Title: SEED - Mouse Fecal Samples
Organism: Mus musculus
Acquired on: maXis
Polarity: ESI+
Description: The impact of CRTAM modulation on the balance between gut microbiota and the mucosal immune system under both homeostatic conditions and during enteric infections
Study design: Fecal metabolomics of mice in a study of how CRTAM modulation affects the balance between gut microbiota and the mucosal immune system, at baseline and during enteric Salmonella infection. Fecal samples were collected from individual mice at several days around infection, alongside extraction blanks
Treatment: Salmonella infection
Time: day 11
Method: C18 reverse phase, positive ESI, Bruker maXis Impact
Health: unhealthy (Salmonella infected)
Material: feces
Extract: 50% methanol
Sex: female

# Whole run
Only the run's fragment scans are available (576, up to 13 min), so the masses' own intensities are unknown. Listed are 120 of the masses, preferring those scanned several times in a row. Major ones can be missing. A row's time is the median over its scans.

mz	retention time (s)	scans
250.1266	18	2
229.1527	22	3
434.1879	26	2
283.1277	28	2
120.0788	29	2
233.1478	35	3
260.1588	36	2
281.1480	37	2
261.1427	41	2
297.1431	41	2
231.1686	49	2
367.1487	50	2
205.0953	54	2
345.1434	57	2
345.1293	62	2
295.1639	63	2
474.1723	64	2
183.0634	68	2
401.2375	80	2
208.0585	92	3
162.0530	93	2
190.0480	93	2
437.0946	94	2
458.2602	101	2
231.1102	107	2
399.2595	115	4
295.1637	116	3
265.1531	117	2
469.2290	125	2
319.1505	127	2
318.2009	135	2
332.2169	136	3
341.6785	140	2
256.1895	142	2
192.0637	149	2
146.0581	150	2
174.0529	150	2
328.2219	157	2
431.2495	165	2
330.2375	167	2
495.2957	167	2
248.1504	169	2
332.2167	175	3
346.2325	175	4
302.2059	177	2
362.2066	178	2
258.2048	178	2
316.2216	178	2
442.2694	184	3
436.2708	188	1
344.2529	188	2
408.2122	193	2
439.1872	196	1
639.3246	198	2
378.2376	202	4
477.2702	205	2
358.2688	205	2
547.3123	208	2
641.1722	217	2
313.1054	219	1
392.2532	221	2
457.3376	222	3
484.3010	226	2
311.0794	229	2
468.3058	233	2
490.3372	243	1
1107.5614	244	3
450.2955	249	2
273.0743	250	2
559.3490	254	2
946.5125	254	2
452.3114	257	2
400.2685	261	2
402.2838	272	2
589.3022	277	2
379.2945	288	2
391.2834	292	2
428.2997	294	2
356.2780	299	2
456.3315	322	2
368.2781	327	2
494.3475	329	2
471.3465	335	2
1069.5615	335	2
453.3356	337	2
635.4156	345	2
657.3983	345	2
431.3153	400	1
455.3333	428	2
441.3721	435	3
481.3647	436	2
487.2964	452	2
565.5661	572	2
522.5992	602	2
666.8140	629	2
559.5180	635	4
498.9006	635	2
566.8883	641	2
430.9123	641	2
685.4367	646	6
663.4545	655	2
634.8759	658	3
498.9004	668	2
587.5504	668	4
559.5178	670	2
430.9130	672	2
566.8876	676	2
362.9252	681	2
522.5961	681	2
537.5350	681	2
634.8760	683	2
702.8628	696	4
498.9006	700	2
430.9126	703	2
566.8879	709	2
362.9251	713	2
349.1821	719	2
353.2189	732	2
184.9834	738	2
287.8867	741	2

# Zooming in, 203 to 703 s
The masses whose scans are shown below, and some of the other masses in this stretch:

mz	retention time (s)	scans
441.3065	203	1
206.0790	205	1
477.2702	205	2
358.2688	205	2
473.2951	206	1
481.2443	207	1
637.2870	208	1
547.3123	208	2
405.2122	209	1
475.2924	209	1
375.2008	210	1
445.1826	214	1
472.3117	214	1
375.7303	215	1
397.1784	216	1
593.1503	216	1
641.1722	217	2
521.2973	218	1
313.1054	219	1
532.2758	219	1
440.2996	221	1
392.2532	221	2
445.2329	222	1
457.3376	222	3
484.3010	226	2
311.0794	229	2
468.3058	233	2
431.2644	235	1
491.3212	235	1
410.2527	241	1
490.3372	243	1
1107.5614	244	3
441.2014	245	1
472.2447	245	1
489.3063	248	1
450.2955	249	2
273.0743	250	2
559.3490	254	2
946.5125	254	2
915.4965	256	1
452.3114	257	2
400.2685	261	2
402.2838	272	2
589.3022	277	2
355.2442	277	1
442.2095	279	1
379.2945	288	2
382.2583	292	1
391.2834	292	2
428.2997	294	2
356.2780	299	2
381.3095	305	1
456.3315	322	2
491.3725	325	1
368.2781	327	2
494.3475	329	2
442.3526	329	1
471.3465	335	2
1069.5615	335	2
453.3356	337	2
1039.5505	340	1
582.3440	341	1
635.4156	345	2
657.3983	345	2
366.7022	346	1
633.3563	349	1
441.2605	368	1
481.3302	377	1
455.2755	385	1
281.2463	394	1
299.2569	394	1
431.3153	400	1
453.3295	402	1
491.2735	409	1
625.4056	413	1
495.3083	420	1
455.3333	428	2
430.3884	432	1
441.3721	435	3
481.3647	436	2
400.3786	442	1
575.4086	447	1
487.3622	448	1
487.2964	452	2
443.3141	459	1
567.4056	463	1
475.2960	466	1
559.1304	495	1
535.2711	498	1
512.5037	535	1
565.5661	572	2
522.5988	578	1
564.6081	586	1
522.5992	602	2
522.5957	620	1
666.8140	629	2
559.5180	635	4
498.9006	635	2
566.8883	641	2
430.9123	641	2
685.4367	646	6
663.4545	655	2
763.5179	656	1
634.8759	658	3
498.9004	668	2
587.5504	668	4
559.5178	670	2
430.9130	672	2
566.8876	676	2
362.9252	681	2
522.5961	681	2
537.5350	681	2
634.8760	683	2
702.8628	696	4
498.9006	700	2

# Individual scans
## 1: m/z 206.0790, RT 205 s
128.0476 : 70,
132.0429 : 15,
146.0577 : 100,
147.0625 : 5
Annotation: Tentatively Methyl oxindole-3-acetate, COC(=O)CC1C(=O)Nc2ccccc21 (C11H11NO3, [M+H]+). Class: Indoles and derivatives.
Peak formulas, by exact mass:
- 128.0476 C9H6N+ (C2H6O3 lost)
- 132.0429 C8H6NO+ (C3H6O2 lost)
- 146.0577 C9H8NO+ (C2H4O2 lost)
Chance of each structure for C11H11NO3 [M+H]+:
- Methyl oxindole-3-acetate, COC(=O)CC1C(=O)Nc2ccccc21 70%
- 2-(4-oxo-2,3-dihydro-1H-quinolin-2-yl)acetic acid, O=C(O)CC1CC(=O)c2ccccc2N1 4%
- other 26%

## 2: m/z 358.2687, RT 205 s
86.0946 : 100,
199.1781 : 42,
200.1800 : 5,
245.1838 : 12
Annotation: Likely formula C18H35N3O4 ([M+H]+, ion C18H36N3O4+).
Peak formulas, by exact mass:
- 86.0946 C5H12N+
- 199.1781 C11H23N2O+ (C7H13NO3 lost)
- 245.1838 C12H25N2O3+ (C6H11NO lost)
Chance of each structure for C18H35N3O4 [M+H]+:
- Leu-leu-leu, CC(C)CC(N)C(=O)NC(CC(C)C)C(=O)NC(CC(C)C)C(=O)O 15%
- Ile-Ile-Ile, CCC(C)C(N)C(=O)NC(C(=O)NC(C(=O)O)C(C)CC)C(C)CC 4%
- other 81%

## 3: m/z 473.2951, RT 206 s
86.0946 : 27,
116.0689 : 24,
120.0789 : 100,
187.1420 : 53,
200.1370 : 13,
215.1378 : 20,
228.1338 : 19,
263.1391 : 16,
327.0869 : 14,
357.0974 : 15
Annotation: Likely formula C22H40N4O7 ([M+H]+, ion C22H41N4O7+). This scan alone may not settle the call.
Peak formulas, by exact mass:
- 86.0946 C5H12N+
- 116.0689 C5H10NO2+
- 120.0789 C8H10N+
- 187.1420 C9H19N2O2+
- 200.1370 C9H18N3O2+
- 215.1378 C10H19N2O3+

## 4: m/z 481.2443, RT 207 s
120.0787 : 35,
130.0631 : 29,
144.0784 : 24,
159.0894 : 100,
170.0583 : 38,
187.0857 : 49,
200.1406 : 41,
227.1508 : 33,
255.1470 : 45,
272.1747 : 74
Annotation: [M+H]+ of C26H32N4O5; a weak lead is CCC(C)C(NC(=O)C(N)Cc1c[nH]c2ccccc12)C(=O)NC(Cc1ccc(O)cc1)C(=O)O or something close to it. Class: Polypeptides.
Peak formulas, by exact mass:
- 120.0787 C8H10N+
- 130.0631 C9H8N+
- 144.0784 C10H10N+
- 159.0894 C10H11N2+
- 170.0583 C11H8NO+
- 187.0857 C11H11N2O+
- 200.1406 C14H18N+
- 227.1508 C15H19N2+
- 255.1470 C16H19N2O+
Chance of each structure for C26H32N4O5 [M+H]+:
- CCC(C)C(NC(=O)C(N)Cc1c[nH]c2ccccc12)C(=O)NC(Cc1ccc(O)cc1)C(=O)O 40%
- CC(C)CC(NC(=O)C(N)Cc1c[nH]c2ccccc12)C(=O)NC(Cc1ccc(O)cc1)C(=O)O 10%
- other 50%

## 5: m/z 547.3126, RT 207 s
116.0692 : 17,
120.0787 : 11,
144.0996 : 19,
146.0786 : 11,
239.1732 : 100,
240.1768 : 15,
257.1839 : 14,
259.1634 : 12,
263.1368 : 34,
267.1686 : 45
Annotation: Likely formula C28H42N4O7 ([M+H]+, ion C28H43N4O7+).
Peak formulas, by exact mass:
- 116.0692 C5H10NO2+
- 120.0787 C8H10N+
- 144.0996 C7H14NO2+
- 146.0786 C6H12NO3+
- 239.1732 C13H23N2O2+
- 257.1839 C13H25N2O3+
- 259.1634 C12H23N2O4+
- 263.1368 C14H19N2O3+
- 267.1686 C14H23N2O3+

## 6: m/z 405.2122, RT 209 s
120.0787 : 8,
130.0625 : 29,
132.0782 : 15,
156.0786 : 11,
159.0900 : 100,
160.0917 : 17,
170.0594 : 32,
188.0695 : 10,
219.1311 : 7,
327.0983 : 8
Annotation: Likely formula C20H28N4O5 ([M+H]+, ion C20H29N4O5+). This scan alone may not settle the call.
Peak formulas, by exact mass:
- 120.0787 C8H10N+
- 130.0625 C9H8N+
- 132.0782 C9H10N+
- 156.0786 C11H10N+
- 159.0900 C10H11N2+
- 170.0594 C11H8NO+
- 188.0695 C11H10NO2+
- 219.1311 C9H19N2O4+ (C11H10N2O lost)
Chance of each structure for C20H28N4O5 [M+H]+:
- CCC(C)C(NC(=O)C(Cc1c[nH]c2ccccc12)NC(=O)C(N)CO)C(=O)O 14%
- CC(C)CC(NC(=O)C(Cc1c[nH]c2ccccc12)NC(=O)C(N)CO)C(=O)O 8%
- other 78%

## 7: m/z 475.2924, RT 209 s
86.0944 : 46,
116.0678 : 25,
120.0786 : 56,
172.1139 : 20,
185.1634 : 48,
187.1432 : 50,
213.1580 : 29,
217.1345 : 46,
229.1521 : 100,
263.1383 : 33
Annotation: By mass alone: 116.0678 C5H10NO2+, 86.0944 C5H12N+. Possible markers: 86.0944 (leucine or isoleucine immonium).

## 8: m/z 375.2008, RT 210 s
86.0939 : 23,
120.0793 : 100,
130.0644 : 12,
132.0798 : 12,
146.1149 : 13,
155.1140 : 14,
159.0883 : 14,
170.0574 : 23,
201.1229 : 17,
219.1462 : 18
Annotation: Ion formula probably C19H27N4O4+.
Peak formulas, by exact mass:
- 120.0793 C8H10N+
- 130.0644 C9H8N+
- 132.0798 C9H10N+
- 146.1149 C7H16NO2+
- 170.0574 C11H8NO+
- 219.1462 C13H19N2O+ (C6H8N2O3 lost)

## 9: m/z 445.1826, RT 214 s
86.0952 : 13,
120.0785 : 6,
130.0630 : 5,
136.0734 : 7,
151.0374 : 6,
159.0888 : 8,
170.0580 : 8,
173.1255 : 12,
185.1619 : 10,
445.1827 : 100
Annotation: By mass alone: 86.0952 C5H12N+. Possible markers: 86.0952 (leucine or isoleucine immonium).

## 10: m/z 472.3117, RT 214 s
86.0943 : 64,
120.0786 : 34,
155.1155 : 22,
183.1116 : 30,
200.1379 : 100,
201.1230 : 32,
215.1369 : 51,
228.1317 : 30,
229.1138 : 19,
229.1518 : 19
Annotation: Likely formula C22H41N5O6 ([M+H]+, ion C22H42N5O6+).
Peak formulas, by exact mass:
- 86.0943 C5H12N+
- 120.0786 C8H10N+
- 155.1155 C8H15N2O+
- 183.1116 C9H15N2O2+
- 200.1379 C9H18N3O2+
- 215.1369 C10H19N2O3+
- 228.1317 C10H18N3O3+
- 229.1518 C11H21N2O3+

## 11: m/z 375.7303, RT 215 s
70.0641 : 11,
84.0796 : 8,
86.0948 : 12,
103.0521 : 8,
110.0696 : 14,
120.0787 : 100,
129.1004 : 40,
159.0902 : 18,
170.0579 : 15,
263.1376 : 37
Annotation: By mass alone: 86.0948 C5H12N+, 84.0796 C5H10N+, 70.0641 C4H8N+.

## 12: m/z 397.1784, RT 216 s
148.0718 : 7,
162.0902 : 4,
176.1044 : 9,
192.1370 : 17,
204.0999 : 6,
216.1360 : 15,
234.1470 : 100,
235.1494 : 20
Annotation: Ion formula probably C19H29N2O5S+.
Peak formulas, by exact mass:
- 162.0902 C10H12NO+
- 176.1044 C11H14NO+
- 192.1370 C12H18NO+
- 204.0999 C12H14NO2+ (C7H15NO3S lost)
- 216.1360 C14H18NO+ (C5H11NO4S lost)
- 234.1470 C14H20NO2+ (C5H9NO3S lost)

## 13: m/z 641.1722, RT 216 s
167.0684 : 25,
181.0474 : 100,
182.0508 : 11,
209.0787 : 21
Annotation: Ion formula probably C28H33O17+.
Peak formulas, by exact mass:
- 167.0684 C9H11O3+
- 181.0474 C9H9O4+
- 209.0787 C11H13O4+

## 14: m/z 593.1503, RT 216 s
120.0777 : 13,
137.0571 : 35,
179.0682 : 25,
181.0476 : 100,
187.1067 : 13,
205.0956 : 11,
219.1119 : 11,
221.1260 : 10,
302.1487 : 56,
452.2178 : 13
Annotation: Ion formula probably C27H29O15+. This scan alone may not settle the call.
Peak formulas, by exact mass:
- 137.0571 C8H9O2+
- 179.0682 C10H11O3+
- 181.0476 C9H9O4+

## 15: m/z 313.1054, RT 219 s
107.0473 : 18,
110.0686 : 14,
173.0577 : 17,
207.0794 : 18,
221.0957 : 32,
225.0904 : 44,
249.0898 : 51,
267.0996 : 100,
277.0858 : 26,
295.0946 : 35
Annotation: Likely formula C18H16O5 ([M+H]+, ion C18H17O5+).
Peak formulas, by exact mass:
- 107.0473 C7H7O+
- 173.0577 C11H9O2+ (C7H8O3 lost)
- 207.0794 C15H11O+ (C3H6O4 lost)
- 221.0957 C16H13O+ (C2H4O4 lost)
- 225.0904 C15H13O2+ (C3H4O3 lost)
- 249.0898 C17H13O2+ (CH2O2 + H2O lost)
- 267.0996 C17H15O3+ (CH2O2 lost)
- 295.0946 C18H15O4+ (H2O lost)

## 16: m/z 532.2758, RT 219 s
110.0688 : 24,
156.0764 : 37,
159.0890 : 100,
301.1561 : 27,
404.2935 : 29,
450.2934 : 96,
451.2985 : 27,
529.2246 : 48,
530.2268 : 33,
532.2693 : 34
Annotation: Likely formula C26H37N5O7 ([M+H]+, ion C26H38N5O7+). This scan alone may not settle the call.
Peak formulas, by exact mass:
- 110.0688 C5H8N3+
- 159.0890 C10H11N2+
- 532.2693 C26H38N5O7+ (precursor)

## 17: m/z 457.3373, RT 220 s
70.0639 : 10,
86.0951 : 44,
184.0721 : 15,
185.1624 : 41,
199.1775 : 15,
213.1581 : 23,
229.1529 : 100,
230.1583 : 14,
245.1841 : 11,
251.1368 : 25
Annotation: Likely formula C23H44N4O5 ([M+H]+, ion C23H45N4O5+). This scan alone may not settle the call.
Peak formulas, by exact mass:
- 70.0639 C4H8N+
- 86.0951 C5H12N+
- 185.1624 C10H21N2O+
- 199.1775 C11H23N2O+
- 213.1581 C11H21N2O2+
- 229.1529 C11H21N2O3+
- 245.1841 C12H25N2O3+
- 251.1368 C13H19N2O3+

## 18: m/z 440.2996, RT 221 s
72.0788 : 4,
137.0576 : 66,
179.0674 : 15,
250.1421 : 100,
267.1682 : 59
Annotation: Ion formula probably C24H42NO6+. This scan alone may not settle the call.
Peak formulas, by exact mass:
- 137.0576 C8H9O2+
- 179.0674 C10H11O3+
- 250.1421 C14H20NO3+ (C10H22O3 lost)

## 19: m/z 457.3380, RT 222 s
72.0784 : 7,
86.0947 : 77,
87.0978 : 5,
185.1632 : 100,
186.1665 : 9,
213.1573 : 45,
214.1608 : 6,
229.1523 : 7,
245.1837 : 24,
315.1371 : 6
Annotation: Likely formula C23H44N4O5 ([M+H]+, ion C23H45N4O5+).
Peak formulas, by exact mass:
- 86.0947 C5H12N+
- 185.1632 C10H21N2O+
- 213.1573 C11H21N2O2+
- 229.1523 C11H21N2O3+
- 245.1837 C12H25N2O3+

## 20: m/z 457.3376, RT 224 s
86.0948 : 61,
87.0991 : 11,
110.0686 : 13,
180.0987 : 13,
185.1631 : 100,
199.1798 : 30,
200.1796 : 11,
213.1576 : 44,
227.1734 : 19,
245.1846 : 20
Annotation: Likely formula C23H44N4O5 ([M+H]+, ion C23H45N4O5+).
Peak formulas, by exact mass:
- 86.0948 C5H12N+
- 110.0686 C5H8N3+
- 185.1631 C10H21N2O+
- 199.1798 C11H23N2O+
- 213.1576 C11H21N2O2+
- 227.1734 C12H23N2O2+
- 245.1846 C12H25N2O3+

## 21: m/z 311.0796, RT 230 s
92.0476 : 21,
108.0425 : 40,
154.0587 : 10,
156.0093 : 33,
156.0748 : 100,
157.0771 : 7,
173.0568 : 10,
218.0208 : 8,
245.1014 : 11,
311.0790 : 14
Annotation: Ion formula C12H15N4O4S+; adduct and structure open.
Peak formulas, by exact mass:
- 92.0476 C6H6N+
- 108.0425 C6H6NO+
- 154.0587 C6H8N3O2+ (C6H7NO2S lost)
- 156.0093 C6H6NO2S+ (C6H9N3O2 lost)
- 156.0748 C6H10N3O2+ (C6H5NO2S lost)
- 218.0208 C6H8N3O4S+ (C6H7N lost)
- 245.1014 C12H13N4O2+ (H2O2S lost)
- 311.0790 C12H15N4O4S+ (precursor)

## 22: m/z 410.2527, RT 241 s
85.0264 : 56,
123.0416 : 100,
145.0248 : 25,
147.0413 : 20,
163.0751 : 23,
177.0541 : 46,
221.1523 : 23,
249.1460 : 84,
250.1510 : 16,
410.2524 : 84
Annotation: Level 3: CAR 15:4;O2 | C22H35NO6 | [M+H]+.
Peak formulas, by exact mass:
- 85.0264 C4H5O2+
- 123.0416 C7H7O2+
- 147.0413 C9H7O2+
- 163.0751 C10H11O2+
- 177.0541 C10H9O3+
- 221.1523 C14H21O2+ (C8H15NO4 lost)
- 249.1460 C15H21O3+ (C7H15NO3 lost)
- 410.2524 C22H36NO6+ (precursor)

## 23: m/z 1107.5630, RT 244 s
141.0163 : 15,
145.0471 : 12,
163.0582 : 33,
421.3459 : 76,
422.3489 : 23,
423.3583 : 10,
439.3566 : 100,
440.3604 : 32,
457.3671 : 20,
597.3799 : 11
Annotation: C53H86O24, [M+H]+: C1CC2(C)C(CC=C3C4CC(C)(C)C(O)C(OC5OCC(O)C(OC6OC(CO)C(O)C(O)C6O)C5O)C4(C)CCC32C)C2(C)CCC(OC3OC(C(=O)O)C(O)C(O)C3OC3OC(CO)C(O)C(O)C3O)C(C)(CO)C12 or an isomer (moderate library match). (Lipids and lipid-like molecules / Prenol lipids).
Peak formulas, by exact mass:
- 141.0163 C6H5O4+
- 145.0471 C6H9O4+
- 163.0582 C6H11O5+
- 421.3459 C23H49O6+
- 423.3583 C30H47O+

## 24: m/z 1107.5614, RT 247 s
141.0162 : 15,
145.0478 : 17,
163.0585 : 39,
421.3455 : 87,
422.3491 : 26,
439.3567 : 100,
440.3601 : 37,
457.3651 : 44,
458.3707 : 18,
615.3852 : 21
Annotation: [M+H]+ of C53H86O24; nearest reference O(C1OC(CO)C(O)C(O)C1O)C1C(O)COC(OC2C(O)C(C)(C)CC3C4=CCC5C6(C)CCC(OC7OC(C(=O)O)C(O)C(O)C7OC7OC(CO)C(O)C(O)C7O)C(C)(CO)C6CCC5(C)C4(C)CCC32C)C1O, or a close isomer.
Peak formulas, by exact mass:
- 141.0162 C6H5O4+
- 145.0478 C6H9O4+
- 163.0585 C6H11O5+
- 457.3651 C30H49O3+

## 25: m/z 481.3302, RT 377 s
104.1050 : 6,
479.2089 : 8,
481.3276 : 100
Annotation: Ion formula probably C29H46NaO4+. Another ion of the same compound would help confirm this.

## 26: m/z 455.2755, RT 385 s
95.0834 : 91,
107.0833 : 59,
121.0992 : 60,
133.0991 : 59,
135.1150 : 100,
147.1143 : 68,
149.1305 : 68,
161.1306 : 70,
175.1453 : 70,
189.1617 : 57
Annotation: Formula candidates: C28H39O5+, score 0.31; C21H44O8P+, score 0.29. By mass alone: 161.1306 C12H17+.

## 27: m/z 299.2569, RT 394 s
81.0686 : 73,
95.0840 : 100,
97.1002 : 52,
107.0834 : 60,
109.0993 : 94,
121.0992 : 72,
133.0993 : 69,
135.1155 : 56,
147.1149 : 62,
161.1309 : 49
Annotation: Tentatively the lipid FA 18:1;O (C18H34O3, [M+H]+).
Peak formulas, by exact mass:
- 81.0686 C6H9+
- 95.0840 C7H11+
- 97.1002 C7H13+
- 107.0834 C8H11+
- 109.0993 C8H13+ (C10H22O3 lost)
- 121.0992 C9H13+
- 133.0993 C10H13+
- 135.1155 C10H15+
- 147.1149 C11H15+
- 161.1309 C12H17+

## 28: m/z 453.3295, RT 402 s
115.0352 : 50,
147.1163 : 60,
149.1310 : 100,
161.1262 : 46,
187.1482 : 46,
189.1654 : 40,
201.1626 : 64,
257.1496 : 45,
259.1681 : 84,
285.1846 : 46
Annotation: By mass alone: 149.1310 C11H17+.

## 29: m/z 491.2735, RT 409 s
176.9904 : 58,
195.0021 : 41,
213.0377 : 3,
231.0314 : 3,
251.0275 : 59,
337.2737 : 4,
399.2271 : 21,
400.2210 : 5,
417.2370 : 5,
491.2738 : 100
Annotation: Ion formula C22H45NaO8P+; adduct and structure open.

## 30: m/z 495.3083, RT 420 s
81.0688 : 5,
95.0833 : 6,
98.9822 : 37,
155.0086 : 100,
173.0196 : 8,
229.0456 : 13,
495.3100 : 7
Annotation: Likely formula C24H47O8P ([M+H]+, ion C24H48O8P+). Class: Glycerophospholipids.
Peak formulas, by exact mass:
- 81.0688 C6H9+
- 95.0833 C7H11+
- 98.9822 H4O4P+
- 155.0086 C3H8O5P+
- 173.0196 C3H10O6P+

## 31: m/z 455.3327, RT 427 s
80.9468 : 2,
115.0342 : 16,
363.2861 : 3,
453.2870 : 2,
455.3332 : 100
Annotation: Ion formula probably C24H48NaO6+.
Peak formulas, by exact mass:
- 115.0342 C3H8NaO3+
- 455.3332 C24H48NaO6+ (precursor)

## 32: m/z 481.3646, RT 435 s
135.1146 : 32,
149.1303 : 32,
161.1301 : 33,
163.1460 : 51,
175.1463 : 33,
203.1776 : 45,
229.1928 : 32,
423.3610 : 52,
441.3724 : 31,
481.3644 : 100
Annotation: Likely formula C30H50O3 ([M+Na]+, ion C30H50NaO3+).
Peak formulas, by exact mass:
- 135.1146 C10H15+
- 149.1303 C11H17+
- 161.1301 C12H17+
- 163.1460 C12H19+
- 175.1463 C13H19+
- 203.1776 C15H23+
- 229.1928 C17H25+
- 423.3610 C30H47O+
- 481.3644 C30H50NaO3+ (precursor)

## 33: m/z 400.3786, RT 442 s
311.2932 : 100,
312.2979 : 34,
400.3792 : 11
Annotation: Ion formula C24H50NO3+; adduct and structure open. This scan alone may not settle the call.
Peak formulas, by exact mass:
- 311.2932 C20H39O2+ (C4H11NO lost)
Chance of each structure for C24H50NO3 [M]+:
- 2-hydroxyethyl-dimethyl-(2-octadecanoyloxyethyl)azanium, CCCCCCCCCCCCCCCCCC(=O)OCC[N+](C)(C)CCO 42%
- other 58%

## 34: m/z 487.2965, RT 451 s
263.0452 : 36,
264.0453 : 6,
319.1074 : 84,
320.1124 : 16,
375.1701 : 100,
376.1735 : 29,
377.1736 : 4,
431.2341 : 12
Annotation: Tentatively CC(C)(C)c1cc2c(c(C(C)(C)C)c1)OP(=O)(O)Oc1c(cc(C(C)(C)C)cc1C(C)(C)C)C2 (C29H43O4P, [M+H]+). Class: Organic phosphoric acids and derivatives.
Peak formulas, by exact mass:
- 319.1074 C17H20O4P+ (C12H24 lost)
- 375.1701 C21H28O4P+ (C8H16 lost)
Chance of each structure for C29H43O4P [M+H]+:
- CC(C)(C)c1cc2c(c(C(C)(C)C)c1)OP(=O)(O)Oc1c(cc(C(C)(C)C)cc1C(C)(C)C)C2 58%
- other 42%

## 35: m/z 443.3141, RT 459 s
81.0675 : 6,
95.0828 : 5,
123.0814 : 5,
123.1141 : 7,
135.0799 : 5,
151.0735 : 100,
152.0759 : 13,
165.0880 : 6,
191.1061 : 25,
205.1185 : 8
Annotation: [M+H]+ of C28H42O4; a weak lead is CC(=CCCC1(C)CCc2c(C)c(O)cc(C)c2O1)CCC=C(C)CCCC(C)C(=O)O or something close to it.
Peak formulas, by exact mass:
- 81.0675 C6H9+
- 123.1141 C9H15+
- 135.0799 C9H11O+
- 151.0735 C9H11O2+
- 165.0880 C10H13O2+
- 191.1061 C12H15O2+
- 205.1185 C13H17O2+
Chance of each structure for C28H42O4 [M+H]+:
- CC(=CCCC1(C)CCc2c(C)c(O)cc(C)c2O1)CCC=C(C)CCCC(C)C(=O)O 8%
- COc1cc(C)c2c(c1)CCC(C)(CCC=C(C)CCC=C(C)CCCC(C)C(=O)O)O2 8%
- CC(=CCCC1(C)CCc2cc(O)c(C)c(C)c2O1)CCC=C(C)CCCC(C)C(=O)O (in silico) 7%
- COC(=O)C(C)CCCC(C)=CCCC(C)=CCCC1(C)CCc2cc(O)cc(C)c2O1 4%
- other 73%

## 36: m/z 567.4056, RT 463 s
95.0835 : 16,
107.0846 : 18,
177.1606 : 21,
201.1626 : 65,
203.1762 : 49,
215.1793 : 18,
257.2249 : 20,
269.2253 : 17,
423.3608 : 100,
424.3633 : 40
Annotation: Ion formula probably C36H55O5+.
Peak formulas, by exact mass:
- 95.0835 C7H11+
- 107.0846 C8H11+
- 177.1606 C13H21+
- 201.1626 C15H21+
- 203.1762 C15H23+
- 257.2249 C19H29+
- 269.2253 C20H29+
- 423.3608 C30H47O+ (C6H8O4 lost)
Chance of each structure for C36H56O6 [M+H-H2O]+:
- CC1=C(O)C(=O)CC(OC2CC(C)(C)CC3C4=CCC5C6(C)CCC(O)C(C)(CO)C6CCC5(C)C4(C)CCC23C)O1 14%
- other 86%

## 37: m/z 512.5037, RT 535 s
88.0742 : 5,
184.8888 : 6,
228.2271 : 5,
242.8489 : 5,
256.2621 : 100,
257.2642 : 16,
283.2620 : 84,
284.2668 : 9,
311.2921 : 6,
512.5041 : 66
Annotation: Formula candidates: C32H66NO3+, score 0.71. Top candidate: [M+H]+ of C32H65NO3. Under C32H66NO3+: peaks explained: 311.2921 C20H39O2+, 283.2620 C18H35O2+, 256.2621 C16H34NO+, 88.0742 C4H10NO+.

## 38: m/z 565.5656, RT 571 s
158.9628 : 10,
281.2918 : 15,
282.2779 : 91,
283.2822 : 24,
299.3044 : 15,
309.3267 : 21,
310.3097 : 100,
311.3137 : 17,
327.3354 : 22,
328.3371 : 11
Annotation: [M+H]+ of C36H72N2O2; probably N-[2-(hexadecanoylamino)ethyl]octadecanamide, CCCCCCCCCCCCCCCCCC(=O)NCCNC(=O)CCCCCCCCCCCCCCC or a near isomer.
Peak formulas, by exact mass:
- 281.2918 C18H37N2+
- 282.2779 C18H36NO+
- 299.3044 C18H39N2O+
- 310.3097 C20H40NO+
- 327.3354 C20H43N2O+

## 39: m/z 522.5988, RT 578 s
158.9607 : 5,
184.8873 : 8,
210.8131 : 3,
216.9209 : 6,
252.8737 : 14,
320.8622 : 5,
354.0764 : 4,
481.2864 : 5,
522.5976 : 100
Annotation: Likely inorganic or metal-containing ion.

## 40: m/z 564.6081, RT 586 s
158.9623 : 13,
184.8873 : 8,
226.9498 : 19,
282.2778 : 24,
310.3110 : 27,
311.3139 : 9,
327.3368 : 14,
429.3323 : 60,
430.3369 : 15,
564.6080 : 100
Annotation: Likely inorganic or metal-containing ion. This scan alone may not settle the call.

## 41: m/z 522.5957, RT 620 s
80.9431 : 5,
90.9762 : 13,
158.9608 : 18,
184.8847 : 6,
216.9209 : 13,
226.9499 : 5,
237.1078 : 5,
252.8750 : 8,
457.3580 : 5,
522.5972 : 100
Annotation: Likely inorganic or metal-containing ion.

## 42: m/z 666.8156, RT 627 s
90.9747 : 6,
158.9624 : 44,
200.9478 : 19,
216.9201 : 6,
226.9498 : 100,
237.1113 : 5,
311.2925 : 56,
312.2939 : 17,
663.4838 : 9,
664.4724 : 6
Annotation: Likely inorganic or metal-containing ion.

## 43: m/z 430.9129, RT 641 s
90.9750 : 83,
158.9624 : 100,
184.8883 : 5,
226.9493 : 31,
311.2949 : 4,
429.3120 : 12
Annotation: Likely salt cluster ion.

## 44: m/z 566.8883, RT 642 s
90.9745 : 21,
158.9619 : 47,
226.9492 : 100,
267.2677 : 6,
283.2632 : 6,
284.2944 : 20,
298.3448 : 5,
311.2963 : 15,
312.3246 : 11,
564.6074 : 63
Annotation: Likely salt cluster ion.

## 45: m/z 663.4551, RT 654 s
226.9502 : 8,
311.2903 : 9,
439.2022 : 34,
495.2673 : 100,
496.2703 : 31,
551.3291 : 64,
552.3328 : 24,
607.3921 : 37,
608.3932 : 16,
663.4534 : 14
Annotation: Ion formula probably C42H64O4P+. This scan alone may not settle the call.

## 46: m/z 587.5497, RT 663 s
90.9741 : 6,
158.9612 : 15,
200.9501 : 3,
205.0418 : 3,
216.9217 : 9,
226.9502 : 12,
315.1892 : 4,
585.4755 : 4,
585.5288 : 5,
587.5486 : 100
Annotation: Likely inorganic or metal-containing ion.

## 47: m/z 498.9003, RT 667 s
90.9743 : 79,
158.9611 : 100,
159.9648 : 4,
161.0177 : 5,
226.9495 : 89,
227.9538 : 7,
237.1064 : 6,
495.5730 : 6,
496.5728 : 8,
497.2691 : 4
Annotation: Likely salt cluster ion.

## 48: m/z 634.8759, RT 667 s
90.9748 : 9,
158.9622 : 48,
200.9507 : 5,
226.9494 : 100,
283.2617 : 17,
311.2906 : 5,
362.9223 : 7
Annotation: Likely salt cluster ion.

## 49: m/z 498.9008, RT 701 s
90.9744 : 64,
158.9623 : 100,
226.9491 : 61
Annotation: Likely salt cluster ion.

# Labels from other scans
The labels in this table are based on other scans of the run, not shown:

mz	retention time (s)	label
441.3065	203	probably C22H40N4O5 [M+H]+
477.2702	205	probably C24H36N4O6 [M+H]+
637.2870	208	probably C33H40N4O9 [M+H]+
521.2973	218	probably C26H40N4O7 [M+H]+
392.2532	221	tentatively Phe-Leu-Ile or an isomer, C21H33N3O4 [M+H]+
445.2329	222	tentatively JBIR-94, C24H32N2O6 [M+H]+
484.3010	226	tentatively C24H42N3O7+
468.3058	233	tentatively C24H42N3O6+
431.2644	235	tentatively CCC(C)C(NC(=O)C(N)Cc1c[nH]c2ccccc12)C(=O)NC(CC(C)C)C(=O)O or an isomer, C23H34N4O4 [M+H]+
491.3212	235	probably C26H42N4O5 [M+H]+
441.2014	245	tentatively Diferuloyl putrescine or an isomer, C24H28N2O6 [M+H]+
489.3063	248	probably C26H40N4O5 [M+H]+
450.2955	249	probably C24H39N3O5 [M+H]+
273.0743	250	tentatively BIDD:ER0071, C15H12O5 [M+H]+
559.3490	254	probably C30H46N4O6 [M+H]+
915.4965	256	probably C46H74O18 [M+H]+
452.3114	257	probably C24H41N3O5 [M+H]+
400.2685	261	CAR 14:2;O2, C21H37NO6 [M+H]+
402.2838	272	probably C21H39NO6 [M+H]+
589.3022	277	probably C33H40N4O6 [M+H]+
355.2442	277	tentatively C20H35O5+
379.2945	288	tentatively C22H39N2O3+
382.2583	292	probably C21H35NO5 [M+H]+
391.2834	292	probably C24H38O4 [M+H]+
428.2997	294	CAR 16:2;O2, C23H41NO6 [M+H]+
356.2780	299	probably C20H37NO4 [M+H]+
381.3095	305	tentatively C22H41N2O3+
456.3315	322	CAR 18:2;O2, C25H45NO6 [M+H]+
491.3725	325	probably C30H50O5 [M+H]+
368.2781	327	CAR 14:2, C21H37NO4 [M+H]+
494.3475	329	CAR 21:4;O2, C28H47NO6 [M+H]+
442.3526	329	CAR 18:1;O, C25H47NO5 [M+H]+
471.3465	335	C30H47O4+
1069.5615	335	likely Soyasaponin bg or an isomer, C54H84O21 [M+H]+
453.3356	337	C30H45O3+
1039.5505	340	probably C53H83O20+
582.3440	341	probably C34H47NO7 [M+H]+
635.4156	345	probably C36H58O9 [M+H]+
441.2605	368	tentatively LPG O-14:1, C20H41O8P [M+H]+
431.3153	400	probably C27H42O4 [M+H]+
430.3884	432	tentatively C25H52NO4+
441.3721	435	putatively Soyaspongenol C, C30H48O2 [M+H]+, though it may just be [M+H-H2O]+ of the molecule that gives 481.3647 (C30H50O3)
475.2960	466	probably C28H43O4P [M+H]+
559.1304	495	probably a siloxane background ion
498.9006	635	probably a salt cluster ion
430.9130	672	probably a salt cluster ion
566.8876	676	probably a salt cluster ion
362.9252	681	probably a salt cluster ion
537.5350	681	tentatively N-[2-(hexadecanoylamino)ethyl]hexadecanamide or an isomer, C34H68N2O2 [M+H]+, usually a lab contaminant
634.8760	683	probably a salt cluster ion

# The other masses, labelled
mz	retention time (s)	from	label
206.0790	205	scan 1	tentatively Methyl oxindole-3-acetate, C11H11NO3 [M+H]+
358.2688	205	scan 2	probably C18H35N3O4 [M+H]+
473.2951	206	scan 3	probably C22H40N4O7 [M+H]+
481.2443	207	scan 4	tentatively CCC(C)C(NC(=O)C(N)Cc1c[nH]c2ccccc12)C(=O)NC(Cc1ccc(O)cc1)C(=O)O or an isomer, C26H32N4O5 [M+H]+
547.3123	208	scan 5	probably C28H42N4O7 [M+H]+
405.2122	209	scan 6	probably C20H28N4O5 [M+H]+
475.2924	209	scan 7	no label
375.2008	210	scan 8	tentatively C19H27N4O4+
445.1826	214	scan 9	no label
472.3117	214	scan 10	probably C22H41N5O6 [M+H]+
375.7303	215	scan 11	no label
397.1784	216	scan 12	tentatively C19H29N2O5S+
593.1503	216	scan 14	tentatively C27H29O15+
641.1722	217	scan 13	tentatively C28H33O17+
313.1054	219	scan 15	probably C18H16O5 [M+H]+
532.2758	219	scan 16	probably C26H37N5O7 [M+H]+
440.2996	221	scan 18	tentatively C24H42NO6+
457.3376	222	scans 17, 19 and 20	probably C23H44N4O5 [M+H]+
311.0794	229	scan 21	C12H15N4O4S+
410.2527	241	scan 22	CAR 15:4;O2, C22H35NO6 [M+H]+
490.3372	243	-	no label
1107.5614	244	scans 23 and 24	tentatively CC1(C)CC2C3=CCC4C5(C)CCC(OC6OC(C(=O)O)C(O)C(O)C6OC6OC(CO)C(O)C(O)C6O)C(C)(CO)C5CCC4(C)C3(C)CCC2(C)C(OC2OCC(O)C(OC3OC(CO)C(O)C(O)C3O)C2O)C1O or an isomer, C53H86O24 [M+H]+
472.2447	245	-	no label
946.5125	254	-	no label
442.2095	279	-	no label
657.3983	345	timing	probably [M+Na]+ of the molecule that gives 635.4156 (C36H58O9)
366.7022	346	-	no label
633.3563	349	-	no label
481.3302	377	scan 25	tentatively C29H46NaO4+
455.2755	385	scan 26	no label
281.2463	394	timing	probably [M+H-H2O]+ of the molecule that gives 299.2569 (tentatively FA 18:1;O)
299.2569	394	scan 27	tentatively FA 18:1;O, C18H34O3 [M+H]+
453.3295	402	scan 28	no label
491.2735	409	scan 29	probably C22H45NaO8P+
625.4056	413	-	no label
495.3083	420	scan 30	probably C24H47O8P [M+H]+
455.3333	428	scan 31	tentatively C24H48NaO6+
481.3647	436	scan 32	probably C30H50O3 [M+Na]+
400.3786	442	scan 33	probably C24H50NO3+
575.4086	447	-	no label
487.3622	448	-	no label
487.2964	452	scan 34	tentatively CC(C)(C)c1cc2c(c(C(C)(C)C)c1)OP(=O)(O)Oc1c(cc(C(C)(C)C)cc1C(C)(C)C)C2, C29H43O4P [M+H]+, usually a lab contaminant
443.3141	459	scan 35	tentatively CC(=CCCC1(C)CCc2c(C)c(O)cc(C)c2O1)CCC=C(C)CCCC(C)C(=O)O or an isomer, C28H42O4 [M+H]+
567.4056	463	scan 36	tentatively C36H55O5+
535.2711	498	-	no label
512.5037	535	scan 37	no label
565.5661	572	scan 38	likely N-[2-(hexadecanoylamino)ethyl]octadecanamide or an isomer, C36H72N2O2 [M+H]+, usually a lab contaminant
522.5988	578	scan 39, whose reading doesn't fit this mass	no label
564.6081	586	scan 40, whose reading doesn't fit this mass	no label
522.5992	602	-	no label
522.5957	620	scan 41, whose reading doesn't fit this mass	no label
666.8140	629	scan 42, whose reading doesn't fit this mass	no label
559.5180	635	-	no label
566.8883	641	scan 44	probably a salt cluster ion
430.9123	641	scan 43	probably a salt cluster ion
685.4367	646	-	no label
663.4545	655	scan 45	tentatively C42H64O4P+
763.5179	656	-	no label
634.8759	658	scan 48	probably a salt cluster ion
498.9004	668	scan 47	probably a salt cluster ion
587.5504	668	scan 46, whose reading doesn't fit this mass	no label
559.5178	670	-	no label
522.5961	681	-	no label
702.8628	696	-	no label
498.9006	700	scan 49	probably a salt cluster ion

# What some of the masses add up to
- At 345 s, 2 masses probably come from one molecule, C36H58O9: 635.4156 [M+H]+ and 657.3983 [M+Na]+.
- At 394 s, 2 masses probably come from one molecule, tentatively FA 18:1;O (C18H34O3): 299.2569 [M+H]+ and 281.2463 [M+H-H2O]+.